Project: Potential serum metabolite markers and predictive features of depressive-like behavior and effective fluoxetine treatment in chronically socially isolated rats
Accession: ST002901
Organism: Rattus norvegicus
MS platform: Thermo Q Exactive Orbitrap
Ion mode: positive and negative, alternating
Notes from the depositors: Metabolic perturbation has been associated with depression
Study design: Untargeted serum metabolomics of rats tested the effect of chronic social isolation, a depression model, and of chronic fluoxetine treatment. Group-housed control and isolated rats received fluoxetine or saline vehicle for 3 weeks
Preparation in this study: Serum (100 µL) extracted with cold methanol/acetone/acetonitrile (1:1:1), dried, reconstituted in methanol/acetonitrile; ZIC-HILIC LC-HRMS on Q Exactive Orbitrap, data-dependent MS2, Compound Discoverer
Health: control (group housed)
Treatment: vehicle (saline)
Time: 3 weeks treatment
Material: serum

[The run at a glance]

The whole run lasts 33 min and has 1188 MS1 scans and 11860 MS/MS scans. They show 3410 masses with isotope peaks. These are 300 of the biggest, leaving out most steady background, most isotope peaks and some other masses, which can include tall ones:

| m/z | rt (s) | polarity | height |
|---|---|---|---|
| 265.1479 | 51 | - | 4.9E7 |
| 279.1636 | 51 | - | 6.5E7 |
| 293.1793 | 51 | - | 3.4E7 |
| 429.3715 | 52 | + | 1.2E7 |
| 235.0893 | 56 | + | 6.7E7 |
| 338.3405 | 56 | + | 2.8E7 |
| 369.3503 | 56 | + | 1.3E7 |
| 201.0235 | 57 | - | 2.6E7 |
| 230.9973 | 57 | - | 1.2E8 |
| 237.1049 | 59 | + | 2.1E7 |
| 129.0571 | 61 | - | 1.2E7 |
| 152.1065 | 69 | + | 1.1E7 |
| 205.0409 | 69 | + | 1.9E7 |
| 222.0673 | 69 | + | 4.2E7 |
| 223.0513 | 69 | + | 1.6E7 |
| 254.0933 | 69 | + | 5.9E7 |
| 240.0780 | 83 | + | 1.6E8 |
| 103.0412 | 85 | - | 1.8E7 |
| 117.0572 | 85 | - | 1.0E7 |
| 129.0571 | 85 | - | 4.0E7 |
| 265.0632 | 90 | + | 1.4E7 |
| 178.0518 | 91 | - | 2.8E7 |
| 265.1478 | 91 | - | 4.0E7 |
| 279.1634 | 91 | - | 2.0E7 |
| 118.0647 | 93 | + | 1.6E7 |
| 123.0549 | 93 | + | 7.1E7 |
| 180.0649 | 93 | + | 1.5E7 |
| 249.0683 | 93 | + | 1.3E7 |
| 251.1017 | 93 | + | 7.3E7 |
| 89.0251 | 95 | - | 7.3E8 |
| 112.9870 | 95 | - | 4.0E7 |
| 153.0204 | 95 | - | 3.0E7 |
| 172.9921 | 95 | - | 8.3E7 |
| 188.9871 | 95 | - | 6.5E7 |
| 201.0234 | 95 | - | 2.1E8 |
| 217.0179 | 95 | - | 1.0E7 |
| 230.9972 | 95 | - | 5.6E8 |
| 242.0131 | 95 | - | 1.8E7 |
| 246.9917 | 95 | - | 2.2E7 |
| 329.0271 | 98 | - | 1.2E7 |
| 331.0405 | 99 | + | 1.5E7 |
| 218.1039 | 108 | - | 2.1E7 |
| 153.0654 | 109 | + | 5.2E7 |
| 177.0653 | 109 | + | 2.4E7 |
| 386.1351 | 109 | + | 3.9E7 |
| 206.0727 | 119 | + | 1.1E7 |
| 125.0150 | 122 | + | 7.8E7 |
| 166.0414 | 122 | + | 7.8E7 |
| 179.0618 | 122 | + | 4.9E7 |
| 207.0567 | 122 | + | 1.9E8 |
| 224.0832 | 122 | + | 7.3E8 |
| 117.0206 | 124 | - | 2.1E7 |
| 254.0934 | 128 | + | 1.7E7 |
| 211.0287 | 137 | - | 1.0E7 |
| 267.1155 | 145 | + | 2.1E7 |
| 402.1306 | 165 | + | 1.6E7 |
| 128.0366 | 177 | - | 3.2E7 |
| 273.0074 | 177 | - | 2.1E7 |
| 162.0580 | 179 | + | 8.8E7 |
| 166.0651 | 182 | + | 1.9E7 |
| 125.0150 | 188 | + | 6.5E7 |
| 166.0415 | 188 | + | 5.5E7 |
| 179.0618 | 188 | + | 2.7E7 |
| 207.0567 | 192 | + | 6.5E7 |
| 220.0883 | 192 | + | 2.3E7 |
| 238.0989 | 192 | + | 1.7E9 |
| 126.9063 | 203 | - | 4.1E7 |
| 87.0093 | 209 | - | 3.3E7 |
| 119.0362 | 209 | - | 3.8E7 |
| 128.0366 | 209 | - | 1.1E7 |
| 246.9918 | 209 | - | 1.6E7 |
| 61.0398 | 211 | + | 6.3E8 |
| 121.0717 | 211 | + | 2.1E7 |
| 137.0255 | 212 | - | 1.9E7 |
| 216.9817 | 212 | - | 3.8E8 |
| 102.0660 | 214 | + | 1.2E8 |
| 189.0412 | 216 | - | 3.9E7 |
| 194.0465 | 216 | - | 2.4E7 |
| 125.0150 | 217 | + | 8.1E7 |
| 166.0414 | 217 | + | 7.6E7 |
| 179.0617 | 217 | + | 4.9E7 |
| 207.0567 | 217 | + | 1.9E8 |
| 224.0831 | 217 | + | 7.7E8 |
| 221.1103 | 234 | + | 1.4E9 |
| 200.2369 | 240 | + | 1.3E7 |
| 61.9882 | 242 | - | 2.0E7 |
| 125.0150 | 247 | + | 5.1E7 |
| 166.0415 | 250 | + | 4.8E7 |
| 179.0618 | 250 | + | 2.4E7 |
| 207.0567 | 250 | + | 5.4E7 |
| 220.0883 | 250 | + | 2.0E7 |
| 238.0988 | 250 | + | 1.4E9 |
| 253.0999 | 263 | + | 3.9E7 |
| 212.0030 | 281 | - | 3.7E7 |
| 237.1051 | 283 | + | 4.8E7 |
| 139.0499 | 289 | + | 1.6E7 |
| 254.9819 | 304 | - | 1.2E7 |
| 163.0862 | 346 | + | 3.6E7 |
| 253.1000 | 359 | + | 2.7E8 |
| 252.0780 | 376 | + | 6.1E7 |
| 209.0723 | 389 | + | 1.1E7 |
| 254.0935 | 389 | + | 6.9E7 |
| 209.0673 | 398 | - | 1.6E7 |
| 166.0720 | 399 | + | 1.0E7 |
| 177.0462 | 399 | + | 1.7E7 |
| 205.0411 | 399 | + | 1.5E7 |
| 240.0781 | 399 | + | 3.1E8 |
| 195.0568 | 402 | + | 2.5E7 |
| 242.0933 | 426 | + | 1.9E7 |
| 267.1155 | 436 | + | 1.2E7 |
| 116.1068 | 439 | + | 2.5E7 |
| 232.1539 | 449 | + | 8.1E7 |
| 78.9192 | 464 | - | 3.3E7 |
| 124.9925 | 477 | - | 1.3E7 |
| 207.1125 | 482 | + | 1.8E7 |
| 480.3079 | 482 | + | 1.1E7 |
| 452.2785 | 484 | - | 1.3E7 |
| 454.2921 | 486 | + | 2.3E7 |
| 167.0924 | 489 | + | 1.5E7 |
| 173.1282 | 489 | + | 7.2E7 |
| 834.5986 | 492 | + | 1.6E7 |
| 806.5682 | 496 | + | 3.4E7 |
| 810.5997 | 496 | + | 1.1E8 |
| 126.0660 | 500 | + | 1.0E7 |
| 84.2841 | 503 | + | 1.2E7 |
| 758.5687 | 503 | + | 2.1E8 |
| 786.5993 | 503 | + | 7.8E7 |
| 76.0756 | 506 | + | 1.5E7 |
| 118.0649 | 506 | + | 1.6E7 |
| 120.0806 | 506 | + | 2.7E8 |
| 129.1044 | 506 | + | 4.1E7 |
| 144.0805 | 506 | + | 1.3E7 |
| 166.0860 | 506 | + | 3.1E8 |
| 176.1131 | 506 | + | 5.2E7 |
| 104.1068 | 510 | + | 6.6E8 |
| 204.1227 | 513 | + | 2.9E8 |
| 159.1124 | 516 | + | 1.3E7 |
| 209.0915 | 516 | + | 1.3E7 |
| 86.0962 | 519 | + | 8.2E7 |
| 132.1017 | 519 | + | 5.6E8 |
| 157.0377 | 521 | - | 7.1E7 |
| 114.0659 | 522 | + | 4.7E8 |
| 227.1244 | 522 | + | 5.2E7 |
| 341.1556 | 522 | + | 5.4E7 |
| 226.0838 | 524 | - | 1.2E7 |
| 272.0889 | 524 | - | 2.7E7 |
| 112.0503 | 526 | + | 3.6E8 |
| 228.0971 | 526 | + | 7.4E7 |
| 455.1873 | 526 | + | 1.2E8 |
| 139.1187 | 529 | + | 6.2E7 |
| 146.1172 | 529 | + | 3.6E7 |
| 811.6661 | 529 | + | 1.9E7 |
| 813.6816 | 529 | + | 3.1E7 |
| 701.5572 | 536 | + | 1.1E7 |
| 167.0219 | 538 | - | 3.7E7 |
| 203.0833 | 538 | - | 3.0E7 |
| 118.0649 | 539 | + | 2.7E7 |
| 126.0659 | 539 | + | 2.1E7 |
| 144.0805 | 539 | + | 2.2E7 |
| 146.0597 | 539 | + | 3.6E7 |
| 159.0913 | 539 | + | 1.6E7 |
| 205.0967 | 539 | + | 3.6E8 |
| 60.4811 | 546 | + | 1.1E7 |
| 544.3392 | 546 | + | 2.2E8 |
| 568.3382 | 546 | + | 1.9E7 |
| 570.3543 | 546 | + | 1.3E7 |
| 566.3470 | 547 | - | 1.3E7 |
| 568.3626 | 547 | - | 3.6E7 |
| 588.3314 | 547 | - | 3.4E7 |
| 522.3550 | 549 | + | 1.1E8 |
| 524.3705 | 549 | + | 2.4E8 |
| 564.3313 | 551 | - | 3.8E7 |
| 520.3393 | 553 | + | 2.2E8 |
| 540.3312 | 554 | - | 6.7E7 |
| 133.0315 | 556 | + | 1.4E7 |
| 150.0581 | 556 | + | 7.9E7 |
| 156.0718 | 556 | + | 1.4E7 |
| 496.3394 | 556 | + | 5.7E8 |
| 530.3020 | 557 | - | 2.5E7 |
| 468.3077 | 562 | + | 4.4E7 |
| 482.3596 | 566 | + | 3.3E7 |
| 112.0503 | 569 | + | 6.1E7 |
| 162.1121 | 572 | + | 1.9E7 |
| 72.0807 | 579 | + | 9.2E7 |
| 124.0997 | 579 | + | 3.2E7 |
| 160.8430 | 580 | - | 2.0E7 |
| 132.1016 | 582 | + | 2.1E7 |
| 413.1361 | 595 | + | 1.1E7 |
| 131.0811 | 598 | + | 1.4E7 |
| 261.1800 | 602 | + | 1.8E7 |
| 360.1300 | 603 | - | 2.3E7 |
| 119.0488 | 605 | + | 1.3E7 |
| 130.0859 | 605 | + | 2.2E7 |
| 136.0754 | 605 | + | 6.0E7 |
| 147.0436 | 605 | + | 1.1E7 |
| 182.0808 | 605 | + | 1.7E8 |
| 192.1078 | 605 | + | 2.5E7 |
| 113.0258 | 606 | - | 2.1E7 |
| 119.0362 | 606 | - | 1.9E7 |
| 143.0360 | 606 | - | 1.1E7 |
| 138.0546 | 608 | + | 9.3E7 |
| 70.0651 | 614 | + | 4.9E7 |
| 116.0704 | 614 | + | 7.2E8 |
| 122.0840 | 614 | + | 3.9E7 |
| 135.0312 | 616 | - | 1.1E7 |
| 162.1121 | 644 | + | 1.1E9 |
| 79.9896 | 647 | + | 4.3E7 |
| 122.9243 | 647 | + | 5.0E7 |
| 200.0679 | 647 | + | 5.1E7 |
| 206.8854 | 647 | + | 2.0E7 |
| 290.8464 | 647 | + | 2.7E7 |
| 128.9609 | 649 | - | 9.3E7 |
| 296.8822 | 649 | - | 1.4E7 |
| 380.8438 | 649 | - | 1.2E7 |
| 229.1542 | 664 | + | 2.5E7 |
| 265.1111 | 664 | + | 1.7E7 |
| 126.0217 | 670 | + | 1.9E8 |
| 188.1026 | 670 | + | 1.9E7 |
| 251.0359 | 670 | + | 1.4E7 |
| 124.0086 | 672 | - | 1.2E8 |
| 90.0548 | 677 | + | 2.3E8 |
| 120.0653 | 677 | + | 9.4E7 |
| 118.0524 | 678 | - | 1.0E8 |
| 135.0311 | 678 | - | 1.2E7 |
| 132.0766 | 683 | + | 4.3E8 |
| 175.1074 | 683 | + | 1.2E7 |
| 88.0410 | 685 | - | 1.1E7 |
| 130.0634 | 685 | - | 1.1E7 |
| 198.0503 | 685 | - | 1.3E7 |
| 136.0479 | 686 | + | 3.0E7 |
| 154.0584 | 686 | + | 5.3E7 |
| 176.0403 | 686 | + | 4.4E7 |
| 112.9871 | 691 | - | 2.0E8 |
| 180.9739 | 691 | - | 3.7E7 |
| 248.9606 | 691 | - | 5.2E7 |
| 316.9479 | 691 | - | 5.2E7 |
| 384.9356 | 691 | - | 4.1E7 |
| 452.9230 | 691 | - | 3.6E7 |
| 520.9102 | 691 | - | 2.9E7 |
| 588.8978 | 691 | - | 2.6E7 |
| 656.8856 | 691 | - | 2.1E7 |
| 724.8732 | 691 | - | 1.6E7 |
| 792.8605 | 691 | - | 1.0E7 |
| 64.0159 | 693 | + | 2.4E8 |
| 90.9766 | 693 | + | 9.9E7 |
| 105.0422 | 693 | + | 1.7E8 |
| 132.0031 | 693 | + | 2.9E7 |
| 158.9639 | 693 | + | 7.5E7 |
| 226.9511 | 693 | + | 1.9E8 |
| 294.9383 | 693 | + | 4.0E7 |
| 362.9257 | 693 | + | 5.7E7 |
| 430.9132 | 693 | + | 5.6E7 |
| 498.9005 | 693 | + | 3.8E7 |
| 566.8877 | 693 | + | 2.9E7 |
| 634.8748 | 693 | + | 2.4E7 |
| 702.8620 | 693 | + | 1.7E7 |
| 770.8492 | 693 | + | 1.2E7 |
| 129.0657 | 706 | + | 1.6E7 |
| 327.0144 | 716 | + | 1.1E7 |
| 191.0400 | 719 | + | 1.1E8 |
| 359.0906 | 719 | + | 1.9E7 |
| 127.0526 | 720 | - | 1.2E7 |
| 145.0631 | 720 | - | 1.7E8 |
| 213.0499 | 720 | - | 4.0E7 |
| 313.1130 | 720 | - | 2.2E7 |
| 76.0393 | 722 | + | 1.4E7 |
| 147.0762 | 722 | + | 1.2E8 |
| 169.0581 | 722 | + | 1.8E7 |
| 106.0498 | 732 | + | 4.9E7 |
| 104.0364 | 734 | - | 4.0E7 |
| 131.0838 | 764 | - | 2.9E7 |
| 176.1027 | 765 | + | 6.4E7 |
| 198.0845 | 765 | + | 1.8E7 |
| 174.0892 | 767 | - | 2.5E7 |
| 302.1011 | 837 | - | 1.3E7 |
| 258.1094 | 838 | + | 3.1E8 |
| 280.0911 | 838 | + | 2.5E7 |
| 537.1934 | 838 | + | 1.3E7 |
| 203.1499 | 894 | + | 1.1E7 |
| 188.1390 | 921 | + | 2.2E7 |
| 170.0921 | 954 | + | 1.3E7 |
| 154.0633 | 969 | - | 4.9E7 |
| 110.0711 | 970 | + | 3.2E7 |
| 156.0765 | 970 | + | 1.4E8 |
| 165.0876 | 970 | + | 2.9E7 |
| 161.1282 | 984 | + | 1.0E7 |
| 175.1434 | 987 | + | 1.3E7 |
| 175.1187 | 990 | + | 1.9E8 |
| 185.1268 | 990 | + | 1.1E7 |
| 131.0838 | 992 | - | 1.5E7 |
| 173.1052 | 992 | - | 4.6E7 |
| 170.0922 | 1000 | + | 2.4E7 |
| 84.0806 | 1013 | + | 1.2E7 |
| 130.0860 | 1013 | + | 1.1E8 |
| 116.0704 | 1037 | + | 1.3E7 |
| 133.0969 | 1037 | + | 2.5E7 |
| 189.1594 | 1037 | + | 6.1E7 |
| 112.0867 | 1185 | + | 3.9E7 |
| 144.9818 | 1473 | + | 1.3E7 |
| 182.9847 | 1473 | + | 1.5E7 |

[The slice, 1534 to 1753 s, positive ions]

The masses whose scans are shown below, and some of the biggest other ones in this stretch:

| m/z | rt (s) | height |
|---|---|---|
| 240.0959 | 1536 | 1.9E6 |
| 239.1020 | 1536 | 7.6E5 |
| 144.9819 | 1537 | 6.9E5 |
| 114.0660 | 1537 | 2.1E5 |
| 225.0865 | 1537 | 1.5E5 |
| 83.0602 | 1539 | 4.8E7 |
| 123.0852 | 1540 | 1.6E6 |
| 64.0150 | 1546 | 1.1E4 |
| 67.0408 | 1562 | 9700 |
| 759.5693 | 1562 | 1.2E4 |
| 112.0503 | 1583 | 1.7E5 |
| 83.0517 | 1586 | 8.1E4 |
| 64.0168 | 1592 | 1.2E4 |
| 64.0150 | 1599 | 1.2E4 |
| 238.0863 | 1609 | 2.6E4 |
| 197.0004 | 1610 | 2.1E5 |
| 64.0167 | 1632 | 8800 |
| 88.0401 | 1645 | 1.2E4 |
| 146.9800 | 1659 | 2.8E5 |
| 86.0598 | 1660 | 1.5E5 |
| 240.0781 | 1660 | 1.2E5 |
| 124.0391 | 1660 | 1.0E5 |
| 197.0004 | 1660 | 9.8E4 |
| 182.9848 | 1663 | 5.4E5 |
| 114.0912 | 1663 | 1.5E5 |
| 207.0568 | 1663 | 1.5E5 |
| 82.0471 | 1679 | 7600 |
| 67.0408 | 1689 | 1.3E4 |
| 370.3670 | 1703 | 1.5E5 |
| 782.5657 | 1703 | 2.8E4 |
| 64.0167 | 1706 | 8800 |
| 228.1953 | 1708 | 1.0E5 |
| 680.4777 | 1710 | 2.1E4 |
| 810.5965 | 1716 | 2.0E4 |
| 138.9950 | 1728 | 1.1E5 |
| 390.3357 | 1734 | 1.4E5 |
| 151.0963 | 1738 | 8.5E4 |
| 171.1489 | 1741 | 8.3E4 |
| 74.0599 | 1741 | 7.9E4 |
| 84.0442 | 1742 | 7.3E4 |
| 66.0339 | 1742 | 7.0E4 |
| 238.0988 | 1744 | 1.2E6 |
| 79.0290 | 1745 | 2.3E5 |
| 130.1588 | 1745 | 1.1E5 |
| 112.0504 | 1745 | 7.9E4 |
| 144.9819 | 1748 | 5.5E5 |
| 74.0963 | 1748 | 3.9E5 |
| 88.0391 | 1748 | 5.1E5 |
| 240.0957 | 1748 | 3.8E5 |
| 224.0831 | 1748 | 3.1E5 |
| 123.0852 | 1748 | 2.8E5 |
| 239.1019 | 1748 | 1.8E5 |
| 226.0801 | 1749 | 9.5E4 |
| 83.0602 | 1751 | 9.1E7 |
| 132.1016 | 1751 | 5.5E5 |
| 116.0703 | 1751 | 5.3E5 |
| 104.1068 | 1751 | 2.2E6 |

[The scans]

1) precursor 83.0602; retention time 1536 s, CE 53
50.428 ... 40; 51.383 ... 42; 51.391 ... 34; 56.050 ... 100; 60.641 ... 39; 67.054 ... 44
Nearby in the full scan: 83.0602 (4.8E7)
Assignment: Ion formula C4H7N2+; adduct and structure open. A better scan would help confirm this. Some main peaks are unassigned, so the spectrum may be mixed.

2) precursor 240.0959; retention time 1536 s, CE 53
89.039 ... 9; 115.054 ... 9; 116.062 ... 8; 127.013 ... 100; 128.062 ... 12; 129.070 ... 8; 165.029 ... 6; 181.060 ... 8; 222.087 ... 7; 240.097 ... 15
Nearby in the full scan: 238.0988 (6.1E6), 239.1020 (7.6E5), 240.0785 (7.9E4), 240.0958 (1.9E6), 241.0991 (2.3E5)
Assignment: Ion formula C13H17ClNO+; adduct and structure open. What was isolated is the M+2 isotope of that ion.

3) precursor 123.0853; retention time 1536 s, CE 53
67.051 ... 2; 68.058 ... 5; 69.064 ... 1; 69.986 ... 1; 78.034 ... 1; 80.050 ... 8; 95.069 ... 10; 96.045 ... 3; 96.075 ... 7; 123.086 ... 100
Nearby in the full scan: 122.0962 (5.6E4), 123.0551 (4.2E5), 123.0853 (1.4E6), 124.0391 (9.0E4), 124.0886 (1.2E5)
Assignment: Losses from the precursor: HCN to 96.075.

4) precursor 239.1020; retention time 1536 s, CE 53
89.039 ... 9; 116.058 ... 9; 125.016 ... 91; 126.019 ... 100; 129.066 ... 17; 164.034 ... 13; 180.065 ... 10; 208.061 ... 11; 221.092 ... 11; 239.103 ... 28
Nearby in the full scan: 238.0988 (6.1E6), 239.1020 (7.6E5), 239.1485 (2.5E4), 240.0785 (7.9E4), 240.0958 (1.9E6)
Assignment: Ion formula C13H17ClNO+; adduct and structure open. What was isolated is the M+1 isotope of that ion.

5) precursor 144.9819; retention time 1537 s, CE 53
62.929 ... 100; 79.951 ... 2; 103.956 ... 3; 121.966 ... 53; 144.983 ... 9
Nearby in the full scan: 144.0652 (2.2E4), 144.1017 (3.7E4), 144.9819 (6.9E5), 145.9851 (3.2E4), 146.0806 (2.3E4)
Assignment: Likely inorganic or metal-containing ion. Confidence 0.80.

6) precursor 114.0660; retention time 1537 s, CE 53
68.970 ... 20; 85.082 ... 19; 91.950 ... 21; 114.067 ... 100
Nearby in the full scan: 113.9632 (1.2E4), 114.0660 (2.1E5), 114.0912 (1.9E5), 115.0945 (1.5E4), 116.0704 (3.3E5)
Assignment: Best ion formula, uncertain: C4H8N3O+. The spectrum may be mixed.

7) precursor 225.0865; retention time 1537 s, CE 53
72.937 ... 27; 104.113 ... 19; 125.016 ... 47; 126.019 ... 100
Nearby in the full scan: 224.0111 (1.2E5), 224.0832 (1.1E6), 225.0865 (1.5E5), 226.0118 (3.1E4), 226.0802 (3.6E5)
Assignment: Ion formula C12H15ClNO+; adduct and structure open. What was isolated is the M+1 isotope of that ion.

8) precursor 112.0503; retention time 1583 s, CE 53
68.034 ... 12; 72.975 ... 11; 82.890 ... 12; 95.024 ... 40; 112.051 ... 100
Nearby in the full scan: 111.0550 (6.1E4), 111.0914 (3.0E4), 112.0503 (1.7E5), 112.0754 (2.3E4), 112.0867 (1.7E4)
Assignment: C4H6N3O+; most likely C4H5N3O as [M+H]+. No structure assigned. Confidence 0.85.
Chance of each structure for C4H5N3O [M+H]+:
Cytosine, N=c1ccnc(O)[nH]1 27%
none of these 73%
Peak assignments:
95.024: C4H3N2O+ (loss of NH3)
112.051: C4H6N3O+ precursor

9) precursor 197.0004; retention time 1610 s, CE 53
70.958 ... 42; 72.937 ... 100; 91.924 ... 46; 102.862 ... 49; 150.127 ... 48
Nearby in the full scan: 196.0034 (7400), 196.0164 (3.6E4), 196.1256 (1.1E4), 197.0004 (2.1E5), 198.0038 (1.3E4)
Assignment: Likely inorganic or metal-containing ion. Confidence 0.65.

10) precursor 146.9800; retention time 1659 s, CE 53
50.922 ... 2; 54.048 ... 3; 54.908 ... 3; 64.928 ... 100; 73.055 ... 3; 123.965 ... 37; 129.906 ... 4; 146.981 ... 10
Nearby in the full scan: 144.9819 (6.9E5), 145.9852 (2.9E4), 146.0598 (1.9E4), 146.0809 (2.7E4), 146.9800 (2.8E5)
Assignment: Likely inorganic or metal-containing ion. Confidence 0.65.

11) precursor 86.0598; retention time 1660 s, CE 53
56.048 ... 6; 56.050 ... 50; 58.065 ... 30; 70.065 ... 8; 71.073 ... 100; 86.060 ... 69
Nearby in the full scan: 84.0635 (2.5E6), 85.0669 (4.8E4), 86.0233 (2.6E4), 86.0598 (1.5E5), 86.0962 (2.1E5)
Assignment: Best ion formula, uncertain: C4H8NO+. The spectrum may be mixed.

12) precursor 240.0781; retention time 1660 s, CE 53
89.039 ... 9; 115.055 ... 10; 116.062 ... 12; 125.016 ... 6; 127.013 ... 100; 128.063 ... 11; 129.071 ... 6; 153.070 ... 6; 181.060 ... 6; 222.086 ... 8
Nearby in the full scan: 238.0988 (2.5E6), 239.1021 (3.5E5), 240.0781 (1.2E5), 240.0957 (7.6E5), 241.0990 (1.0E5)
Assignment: Best ion formula, uncertain: C12H15ClNO2+. The call may need more than this one scan. Some main peaks are unassigned, so the spectrum may be mixed. The spectrum may be mixed.

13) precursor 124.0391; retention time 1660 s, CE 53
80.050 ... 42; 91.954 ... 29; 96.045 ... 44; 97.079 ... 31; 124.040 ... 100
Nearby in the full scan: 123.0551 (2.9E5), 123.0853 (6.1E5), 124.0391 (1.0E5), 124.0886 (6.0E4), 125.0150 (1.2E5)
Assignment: [M+H]+ of C6H5NO2; a weak lead is nicotinic acid, O=C(O)c1cccnc1 or something close to it. Confidence 0.61. The spectrum may be mixed.
Chance of each structure for C6H5NO2 [M+H]+:
nicotinic acid, O=C(O)c1cccnc1 48%
Isonicotinic acid, O=C(O)c1ccncc1 21%
none of these 31%
Peak assignments:
80.050: C5H6N+ (loss of CO2)
96.045: C5H6NO+ (loss of CO)
124.040: C6H6NO2+ precursor

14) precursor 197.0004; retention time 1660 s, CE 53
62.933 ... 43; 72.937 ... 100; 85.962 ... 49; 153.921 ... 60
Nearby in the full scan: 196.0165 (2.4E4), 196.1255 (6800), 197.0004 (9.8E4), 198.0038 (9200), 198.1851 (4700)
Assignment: Likely inorganic or metal-containing ion. Confidence 0.65.

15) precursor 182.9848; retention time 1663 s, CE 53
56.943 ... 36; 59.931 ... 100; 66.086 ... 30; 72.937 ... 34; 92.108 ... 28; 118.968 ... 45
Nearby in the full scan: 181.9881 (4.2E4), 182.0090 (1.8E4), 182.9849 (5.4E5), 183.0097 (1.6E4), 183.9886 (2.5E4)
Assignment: Likely inorganic or metal-containing ion. Confidence 0.80.

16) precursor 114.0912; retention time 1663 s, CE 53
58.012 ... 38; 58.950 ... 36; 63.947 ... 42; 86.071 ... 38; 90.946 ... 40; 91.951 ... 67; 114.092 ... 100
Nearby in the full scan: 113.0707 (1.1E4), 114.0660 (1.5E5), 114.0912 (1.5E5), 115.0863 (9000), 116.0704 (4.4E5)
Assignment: Best ion formula, uncertain: C6H12NO+. The spectrum may be mixed.

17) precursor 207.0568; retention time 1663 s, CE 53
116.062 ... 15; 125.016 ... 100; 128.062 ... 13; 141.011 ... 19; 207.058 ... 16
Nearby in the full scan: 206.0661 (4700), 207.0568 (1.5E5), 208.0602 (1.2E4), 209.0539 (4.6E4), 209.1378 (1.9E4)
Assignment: Ion formula C12H12ClO+; adduct and structure open. A better scan would help confirm this. Confidence 0.94.
Peak assignments:
116.062: C9H8+•
125.016: C7H6Cl+ (loss of C5H6O)
128.062: C10H8+•
141.011: C7H6ClO+ (loss of C5H6)
207.058: C12H12ClO+ precursor

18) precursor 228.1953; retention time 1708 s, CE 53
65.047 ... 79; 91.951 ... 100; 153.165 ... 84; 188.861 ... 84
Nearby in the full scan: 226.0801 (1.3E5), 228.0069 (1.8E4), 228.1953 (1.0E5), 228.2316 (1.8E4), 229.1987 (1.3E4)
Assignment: Ion formula C13H26NO2+; adduct and structure open. Some main peaks are unassigned, so the spectrum may be mixed.

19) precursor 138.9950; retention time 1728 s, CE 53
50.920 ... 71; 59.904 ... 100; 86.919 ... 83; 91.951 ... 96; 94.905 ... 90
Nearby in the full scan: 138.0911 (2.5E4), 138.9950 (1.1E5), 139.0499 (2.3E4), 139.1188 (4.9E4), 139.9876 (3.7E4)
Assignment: Likely inorganic or metal-containing ion. Confidence 0.65.

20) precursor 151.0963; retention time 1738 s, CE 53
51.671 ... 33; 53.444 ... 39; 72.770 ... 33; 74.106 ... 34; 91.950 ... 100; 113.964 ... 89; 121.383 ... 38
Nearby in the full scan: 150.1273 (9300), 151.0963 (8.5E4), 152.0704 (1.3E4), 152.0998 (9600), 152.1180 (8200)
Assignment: C6H15O4+; most likely C6H14O4 as [M+H]+. No structure assigned. Some main peaks are unassigned, so the spectrum may be mixed.

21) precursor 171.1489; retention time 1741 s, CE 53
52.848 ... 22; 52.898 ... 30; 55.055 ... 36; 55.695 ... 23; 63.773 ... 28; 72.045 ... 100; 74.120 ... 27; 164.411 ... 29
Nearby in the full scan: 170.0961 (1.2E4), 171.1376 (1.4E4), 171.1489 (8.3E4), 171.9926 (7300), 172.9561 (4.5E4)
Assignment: C9H19N2O+; most likely C9H18N2O as [M+H]+. No structure assigned. Some main peaks are unassigned, so the spectrum may be mixed.

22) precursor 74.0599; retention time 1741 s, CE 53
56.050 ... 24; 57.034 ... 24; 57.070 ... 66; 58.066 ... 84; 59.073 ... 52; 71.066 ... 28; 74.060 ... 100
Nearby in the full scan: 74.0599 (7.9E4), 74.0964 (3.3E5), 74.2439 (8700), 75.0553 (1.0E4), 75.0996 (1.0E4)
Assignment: C3H8NO+; most likely C3H7NO as [M+H]+. No structure assigned. The spectrum may be mixed.

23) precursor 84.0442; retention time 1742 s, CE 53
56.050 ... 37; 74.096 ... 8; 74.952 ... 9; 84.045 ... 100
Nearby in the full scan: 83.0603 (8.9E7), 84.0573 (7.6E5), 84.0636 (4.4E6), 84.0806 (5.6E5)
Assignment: C4H6NO+; most likely C4H5NO as [M+H]+. No structure assigned. Confidence 0.88. The spectrum may be mixed.
Peak assignments:
56.050: C3H6N+ (loss of CO)
84.045: C4H6NO+ precursor

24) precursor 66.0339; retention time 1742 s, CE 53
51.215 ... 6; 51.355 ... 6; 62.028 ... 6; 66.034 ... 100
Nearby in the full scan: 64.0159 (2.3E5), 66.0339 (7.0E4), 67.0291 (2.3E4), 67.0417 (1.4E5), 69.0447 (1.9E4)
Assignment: Best ion formula, uncertain: C4H4N+. This ion alone may not settle the call.

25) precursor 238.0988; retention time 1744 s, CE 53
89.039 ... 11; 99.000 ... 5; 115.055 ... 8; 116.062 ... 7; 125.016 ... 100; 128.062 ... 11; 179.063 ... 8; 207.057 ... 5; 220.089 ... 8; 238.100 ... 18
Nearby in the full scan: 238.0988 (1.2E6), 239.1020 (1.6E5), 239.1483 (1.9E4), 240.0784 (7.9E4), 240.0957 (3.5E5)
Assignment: [M+H]+, C13H16ClNO, CNC1(c2ccccc2Cl)CCCCC1=O, Ketamine [level 2].
Peak assignments:
89.039: C7H5+
99.000: C5H4Cl+
115.055: C9H7+
125.016: C7H6Cl+ chlorobenzyl
128.062: C10H8+•
238.100: C13H17ClNO+ precursor

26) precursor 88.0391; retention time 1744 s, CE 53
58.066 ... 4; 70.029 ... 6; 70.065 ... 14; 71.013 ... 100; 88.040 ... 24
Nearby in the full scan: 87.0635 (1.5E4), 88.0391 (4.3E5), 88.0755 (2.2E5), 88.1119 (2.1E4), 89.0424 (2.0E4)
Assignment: Ion formula C3H6NO2+; adduct and structure open. Confidence 1.00.
Peak assignments:
70.029: C3H4NO+ (loss of H2O)
71.013: C3H3O2+ (loss of NH3)
88.040: C3H6NO2+ precursor

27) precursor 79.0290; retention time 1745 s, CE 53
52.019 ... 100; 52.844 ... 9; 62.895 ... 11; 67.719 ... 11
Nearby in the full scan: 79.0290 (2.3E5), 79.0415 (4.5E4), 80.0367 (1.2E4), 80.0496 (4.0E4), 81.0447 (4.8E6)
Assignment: C4H3N2+; most likely C4H2N2 as [M+H]+. No structure assigned. Confidence 0.82.
Peak assignments:
52.019: C3H2N+ (loss of HCN)

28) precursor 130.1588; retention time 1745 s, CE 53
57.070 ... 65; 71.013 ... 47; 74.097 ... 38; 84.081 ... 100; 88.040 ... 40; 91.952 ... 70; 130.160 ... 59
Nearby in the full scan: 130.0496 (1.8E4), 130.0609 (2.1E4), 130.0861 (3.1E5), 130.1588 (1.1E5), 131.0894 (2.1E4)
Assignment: Best ion formula, uncertain: C8H20N+. Some main peaks are unassigned, so the spectrum may be mixed. The spectrum may be mixed.

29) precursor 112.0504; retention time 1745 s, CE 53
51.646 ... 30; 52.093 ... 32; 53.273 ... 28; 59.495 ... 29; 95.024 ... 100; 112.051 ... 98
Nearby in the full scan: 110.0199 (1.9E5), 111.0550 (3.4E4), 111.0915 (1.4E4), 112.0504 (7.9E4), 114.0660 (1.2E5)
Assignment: Ion formula C4H6N3O+; adduct and structure open. A better scan would help confirm this.

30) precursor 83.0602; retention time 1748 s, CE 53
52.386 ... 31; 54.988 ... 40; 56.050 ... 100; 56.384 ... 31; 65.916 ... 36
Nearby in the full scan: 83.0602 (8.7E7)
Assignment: C4H7N2+; most likely C4H6N2 as [M+H]+. No structure assigned. Some main peaks are unassigned, so the spectrum may be mixed.

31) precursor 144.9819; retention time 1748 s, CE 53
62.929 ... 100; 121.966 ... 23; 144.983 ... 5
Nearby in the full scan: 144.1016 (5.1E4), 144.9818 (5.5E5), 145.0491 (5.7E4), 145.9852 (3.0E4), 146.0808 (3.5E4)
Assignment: Likely inorganic or metal-containing ion. A better scan would help confirm this. Confidence 0.78.

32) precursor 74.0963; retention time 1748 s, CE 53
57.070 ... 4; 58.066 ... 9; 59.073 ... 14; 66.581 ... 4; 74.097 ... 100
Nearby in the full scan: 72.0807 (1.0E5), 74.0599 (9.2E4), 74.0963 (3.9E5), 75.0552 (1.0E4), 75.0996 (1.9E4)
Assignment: Ion formula C4H12N+; adduct and structure open. Confidence 1.00. Class: Organonitrogen compounds.
Peak assignments:
57.070: C4H9+ (loss of NH3)
58.066: C3H8N+ (loss of CH4)
74.097: C4H12N+ precursor

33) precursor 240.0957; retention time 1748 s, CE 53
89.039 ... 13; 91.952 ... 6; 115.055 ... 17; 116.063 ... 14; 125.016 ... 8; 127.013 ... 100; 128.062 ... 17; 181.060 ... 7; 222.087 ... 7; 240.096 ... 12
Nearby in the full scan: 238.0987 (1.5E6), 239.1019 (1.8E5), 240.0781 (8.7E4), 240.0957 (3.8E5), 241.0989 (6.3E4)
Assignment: Ion formula C13H17ClNO+; adduct and structure open. What was isolated is the M+2 isotope of that ion.

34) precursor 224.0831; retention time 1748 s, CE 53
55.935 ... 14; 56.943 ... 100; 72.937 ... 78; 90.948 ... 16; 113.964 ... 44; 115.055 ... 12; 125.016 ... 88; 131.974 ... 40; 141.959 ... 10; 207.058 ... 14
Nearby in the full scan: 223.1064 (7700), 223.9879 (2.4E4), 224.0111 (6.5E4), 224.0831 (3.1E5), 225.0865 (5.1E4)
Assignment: Losses from the precursor: NH3 to 207.058.

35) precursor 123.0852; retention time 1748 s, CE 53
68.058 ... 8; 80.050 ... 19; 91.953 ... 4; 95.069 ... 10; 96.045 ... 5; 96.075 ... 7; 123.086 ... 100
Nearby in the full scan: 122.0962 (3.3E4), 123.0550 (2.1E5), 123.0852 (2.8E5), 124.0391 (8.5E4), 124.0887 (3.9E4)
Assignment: Losses from the precursor: HCN to 96.075.

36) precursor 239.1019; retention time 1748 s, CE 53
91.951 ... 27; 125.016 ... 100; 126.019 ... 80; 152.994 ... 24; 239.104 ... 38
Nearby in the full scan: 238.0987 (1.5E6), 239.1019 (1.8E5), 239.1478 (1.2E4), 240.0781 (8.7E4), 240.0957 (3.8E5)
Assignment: Best ion formula, uncertain: C11H15N2O4+. A better scan would help confirm this.

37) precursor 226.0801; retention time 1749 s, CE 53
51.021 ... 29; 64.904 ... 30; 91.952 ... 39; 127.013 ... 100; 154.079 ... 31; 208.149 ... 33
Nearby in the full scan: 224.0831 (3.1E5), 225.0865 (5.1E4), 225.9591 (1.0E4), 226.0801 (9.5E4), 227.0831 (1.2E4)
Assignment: Ion formula C12H15ClNO+; adduct and structure open. What was isolated is the M+2 isotope of that ion.

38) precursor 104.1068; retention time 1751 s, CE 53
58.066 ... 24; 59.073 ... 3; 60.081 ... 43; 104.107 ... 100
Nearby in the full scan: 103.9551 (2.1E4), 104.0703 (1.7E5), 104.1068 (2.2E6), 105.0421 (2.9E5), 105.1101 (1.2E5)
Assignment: Tentatively Choline, C[N+](C)(C)CCO (C5H14NO, [M]+). Confidence 0.67. Class: Organonitrogen compounds.
Chance of each structure for C5H14NO [M]+:
Choline, C[N+](C)(C)CCO 67%
none of these 33%
Peak assignments:
58.066: C3H8N+ (loss of C2H6O)
60.081: C3H10N+ (loss of C2H4O)
104.107: C5H14NO+ precursor

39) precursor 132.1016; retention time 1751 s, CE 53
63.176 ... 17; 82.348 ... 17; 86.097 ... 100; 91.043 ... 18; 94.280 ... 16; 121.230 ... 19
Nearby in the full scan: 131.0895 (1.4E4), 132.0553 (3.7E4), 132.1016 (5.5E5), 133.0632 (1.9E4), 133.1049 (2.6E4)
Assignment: C6H14NO2+; most likely C6H13NO2 as [M+H]+. No structure assigned. Confidence 0.71. Class: Carboxylic acids and derivatives. A better scan would help confirm this.
Chance of each structure for C6H13NO2 [M+H]+:
Isoleucine, CCC(C)C(N)C(=O)O 25%
Leucine, CC(C)CC(N)C(=O)O 5%
none of these 70%
Peak assignments:
86.097: C5H12N+ (loss of CH2O2)

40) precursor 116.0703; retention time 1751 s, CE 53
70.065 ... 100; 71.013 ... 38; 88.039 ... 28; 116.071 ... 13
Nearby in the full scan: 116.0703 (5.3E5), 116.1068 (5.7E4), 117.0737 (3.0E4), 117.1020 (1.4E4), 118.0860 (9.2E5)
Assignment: Tentatively Proline, O=C(O)C1CCCN1 (C5H9NO2, [M+H]+). Confidence 0.59. Class: Carboxylic acids and derivatives.
Chance of each structure for C5H9NO2 [M+H]+:
Proline, O=C(O)C1CCCN1 59%
none of these 41%
Peak assignments:
70.065: C4H8N+ (loss of CH2O2)
71.013: C3H3O2+ (loss of C2H7N)
88.039: C3H6NO2+ (loss of C2H4)
116.071: C5H10NO2+ precursor

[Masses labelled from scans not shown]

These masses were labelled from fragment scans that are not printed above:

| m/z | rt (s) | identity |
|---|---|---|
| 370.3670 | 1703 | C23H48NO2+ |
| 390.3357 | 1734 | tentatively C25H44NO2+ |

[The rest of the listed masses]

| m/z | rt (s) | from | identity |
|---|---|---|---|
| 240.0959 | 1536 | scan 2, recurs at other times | perhaps an isotope peak of C13H17ClNO+ (perhaps background, or a peak's tail) |
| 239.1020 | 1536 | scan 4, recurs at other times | perhaps an isotope peak of C13H17ClNO+ (perhaps background, or a peak's tail) |
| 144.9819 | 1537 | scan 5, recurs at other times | probably an inorganic or metal-containing ion (perhaps background, or a peak's tail) |
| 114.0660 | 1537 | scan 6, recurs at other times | tentatively C4H8N3O+ (the spectrum may be mixed) (perhaps background, or a peak's tail) |
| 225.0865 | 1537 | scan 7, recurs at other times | perhaps an isotope peak of C12H15ClNO+ (perhaps background, or a peak's tail) |
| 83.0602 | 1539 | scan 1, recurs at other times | probably C4H7N2+ (the spectrum may be mixed) (perhaps background, or a peak's tail) |
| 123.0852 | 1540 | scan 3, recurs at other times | unlabelled (perhaps background, or a peak's tail) |
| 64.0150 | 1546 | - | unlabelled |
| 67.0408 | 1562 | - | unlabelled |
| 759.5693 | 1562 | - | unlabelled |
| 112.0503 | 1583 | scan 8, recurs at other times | probably C4H5N3O [M+H]+ (perhaps background, or a peak's tail) |
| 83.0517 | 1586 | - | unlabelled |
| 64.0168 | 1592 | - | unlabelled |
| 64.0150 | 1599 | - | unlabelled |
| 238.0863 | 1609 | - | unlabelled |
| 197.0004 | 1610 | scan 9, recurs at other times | probably an inorganic or metal-containing ion (perhaps background, or a peak's tail) |
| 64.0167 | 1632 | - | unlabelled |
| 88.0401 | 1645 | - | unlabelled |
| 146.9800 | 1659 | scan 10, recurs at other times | probably an inorganic or metal-containing ion (perhaps background, or a peak's tail) |
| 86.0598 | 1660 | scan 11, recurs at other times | tentatively C4H8NO+ (the spectrum may be mixed) (perhaps background, or a peak's tail) |
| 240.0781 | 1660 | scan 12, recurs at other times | tentatively C12H15ClNO2+ (the spectrum may be mixed) (perhaps background, or a peak's tail) |
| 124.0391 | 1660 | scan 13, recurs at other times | tentatively nicotinic acid or an isomer, C6H5NO2 [M+H]+ (the spectrum may be mixed) (perhaps background, or a peak's tail) |
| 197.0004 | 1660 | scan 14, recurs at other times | probably an inorganic or metal-containing ion (perhaps background, or a peak's tail) |
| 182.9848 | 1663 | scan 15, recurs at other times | probably an inorganic or metal-containing ion (perhaps background, or a peak's tail) |
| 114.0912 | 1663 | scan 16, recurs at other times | tentatively C6H12NO+ (the spectrum may be mixed) (perhaps background, or a peak's tail) |
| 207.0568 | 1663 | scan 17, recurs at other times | probably C12H12ClO+ (perhaps background, or a peak's tail) |
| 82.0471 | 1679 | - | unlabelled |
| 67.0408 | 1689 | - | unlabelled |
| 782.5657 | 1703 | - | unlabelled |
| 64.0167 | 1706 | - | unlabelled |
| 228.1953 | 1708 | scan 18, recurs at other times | probably C13H26NO2+ (the spectrum may be mixed) (perhaps background, or a peak's tail) |
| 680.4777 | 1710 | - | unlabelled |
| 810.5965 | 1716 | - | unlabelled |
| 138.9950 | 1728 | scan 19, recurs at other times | probably an inorganic or metal-containing ion (perhaps background, or a peak's tail) |
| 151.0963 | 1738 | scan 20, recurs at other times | probably C6H14O4 [M+H]+ (the spectrum may be mixed) (perhaps background, or a peak's tail) |
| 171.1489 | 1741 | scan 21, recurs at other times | probably C9H18N2O [M+H]+ (the spectrum may be mixed) (perhaps background, or a peak's tail) |
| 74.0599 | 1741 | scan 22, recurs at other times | probably C3H7NO [M+H]+ (the spectrum may be mixed) (perhaps background, or a peak's tail) |
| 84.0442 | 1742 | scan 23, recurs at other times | probably C4H5NO [M+H]+ (the spectrum may be mixed) (perhaps background, or a peak's tail) |
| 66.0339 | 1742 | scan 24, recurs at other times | tentatively C4H4N+ (perhaps background, or a peak's tail) |
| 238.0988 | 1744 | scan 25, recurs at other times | putatively Ketamine, C13H16ClNO [M+H]+ (perhaps background, or a peak's tail) |
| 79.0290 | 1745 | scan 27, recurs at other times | probably C4H2N2 [M+H]+ (perhaps background, or a peak's tail) |
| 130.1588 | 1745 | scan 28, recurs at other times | tentatively C8H20N+ (the spectrum may be mixed) (perhaps background, or a peak's tail) |
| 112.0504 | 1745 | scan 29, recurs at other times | probably C4H6N3O+ (perhaps background, or a peak's tail) |
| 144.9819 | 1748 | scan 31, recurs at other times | probably an inorganic or metal-containing ion (perhaps background, or a peak's tail) |
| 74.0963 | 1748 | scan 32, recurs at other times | C4H12N+ (perhaps background, or a peak's tail) |
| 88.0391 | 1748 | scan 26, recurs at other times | C3H6NO2+ (perhaps background, or a peak's tail) |
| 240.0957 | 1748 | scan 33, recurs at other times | perhaps an isotope peak of C13H17ClNO+ (perhaps background, or a peak's tail) |
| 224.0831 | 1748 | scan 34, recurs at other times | unlabelled (perhaps background, or a peak's tail) |
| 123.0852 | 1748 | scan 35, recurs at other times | unlabelled (perhaps background, or a peak's tail) |
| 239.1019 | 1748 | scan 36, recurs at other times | tentatively C11H15N2O4+ (perhaps background, or a peak's tail) |
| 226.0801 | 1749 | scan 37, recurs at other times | perhaps an isotope peak of C12H15ClNO+ (perhaps background, or a peak's tail) |
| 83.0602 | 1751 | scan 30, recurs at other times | probably C4H6N2 [M+H]+ (the spectrum may be mixed) (perhaps background, or a peak's tail) |
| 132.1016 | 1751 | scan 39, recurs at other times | probably C6H13NO2 [M+H]+ (perhaps background, or a peak's tail) |
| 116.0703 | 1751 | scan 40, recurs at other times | tentatively Proline, C5H9NO2 [M+H]+ (perhaps background, or a peak's tail) |
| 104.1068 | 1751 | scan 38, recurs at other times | tentatively Choline, C5H14NO [M]+ (perhaps background, or a peak's tail) |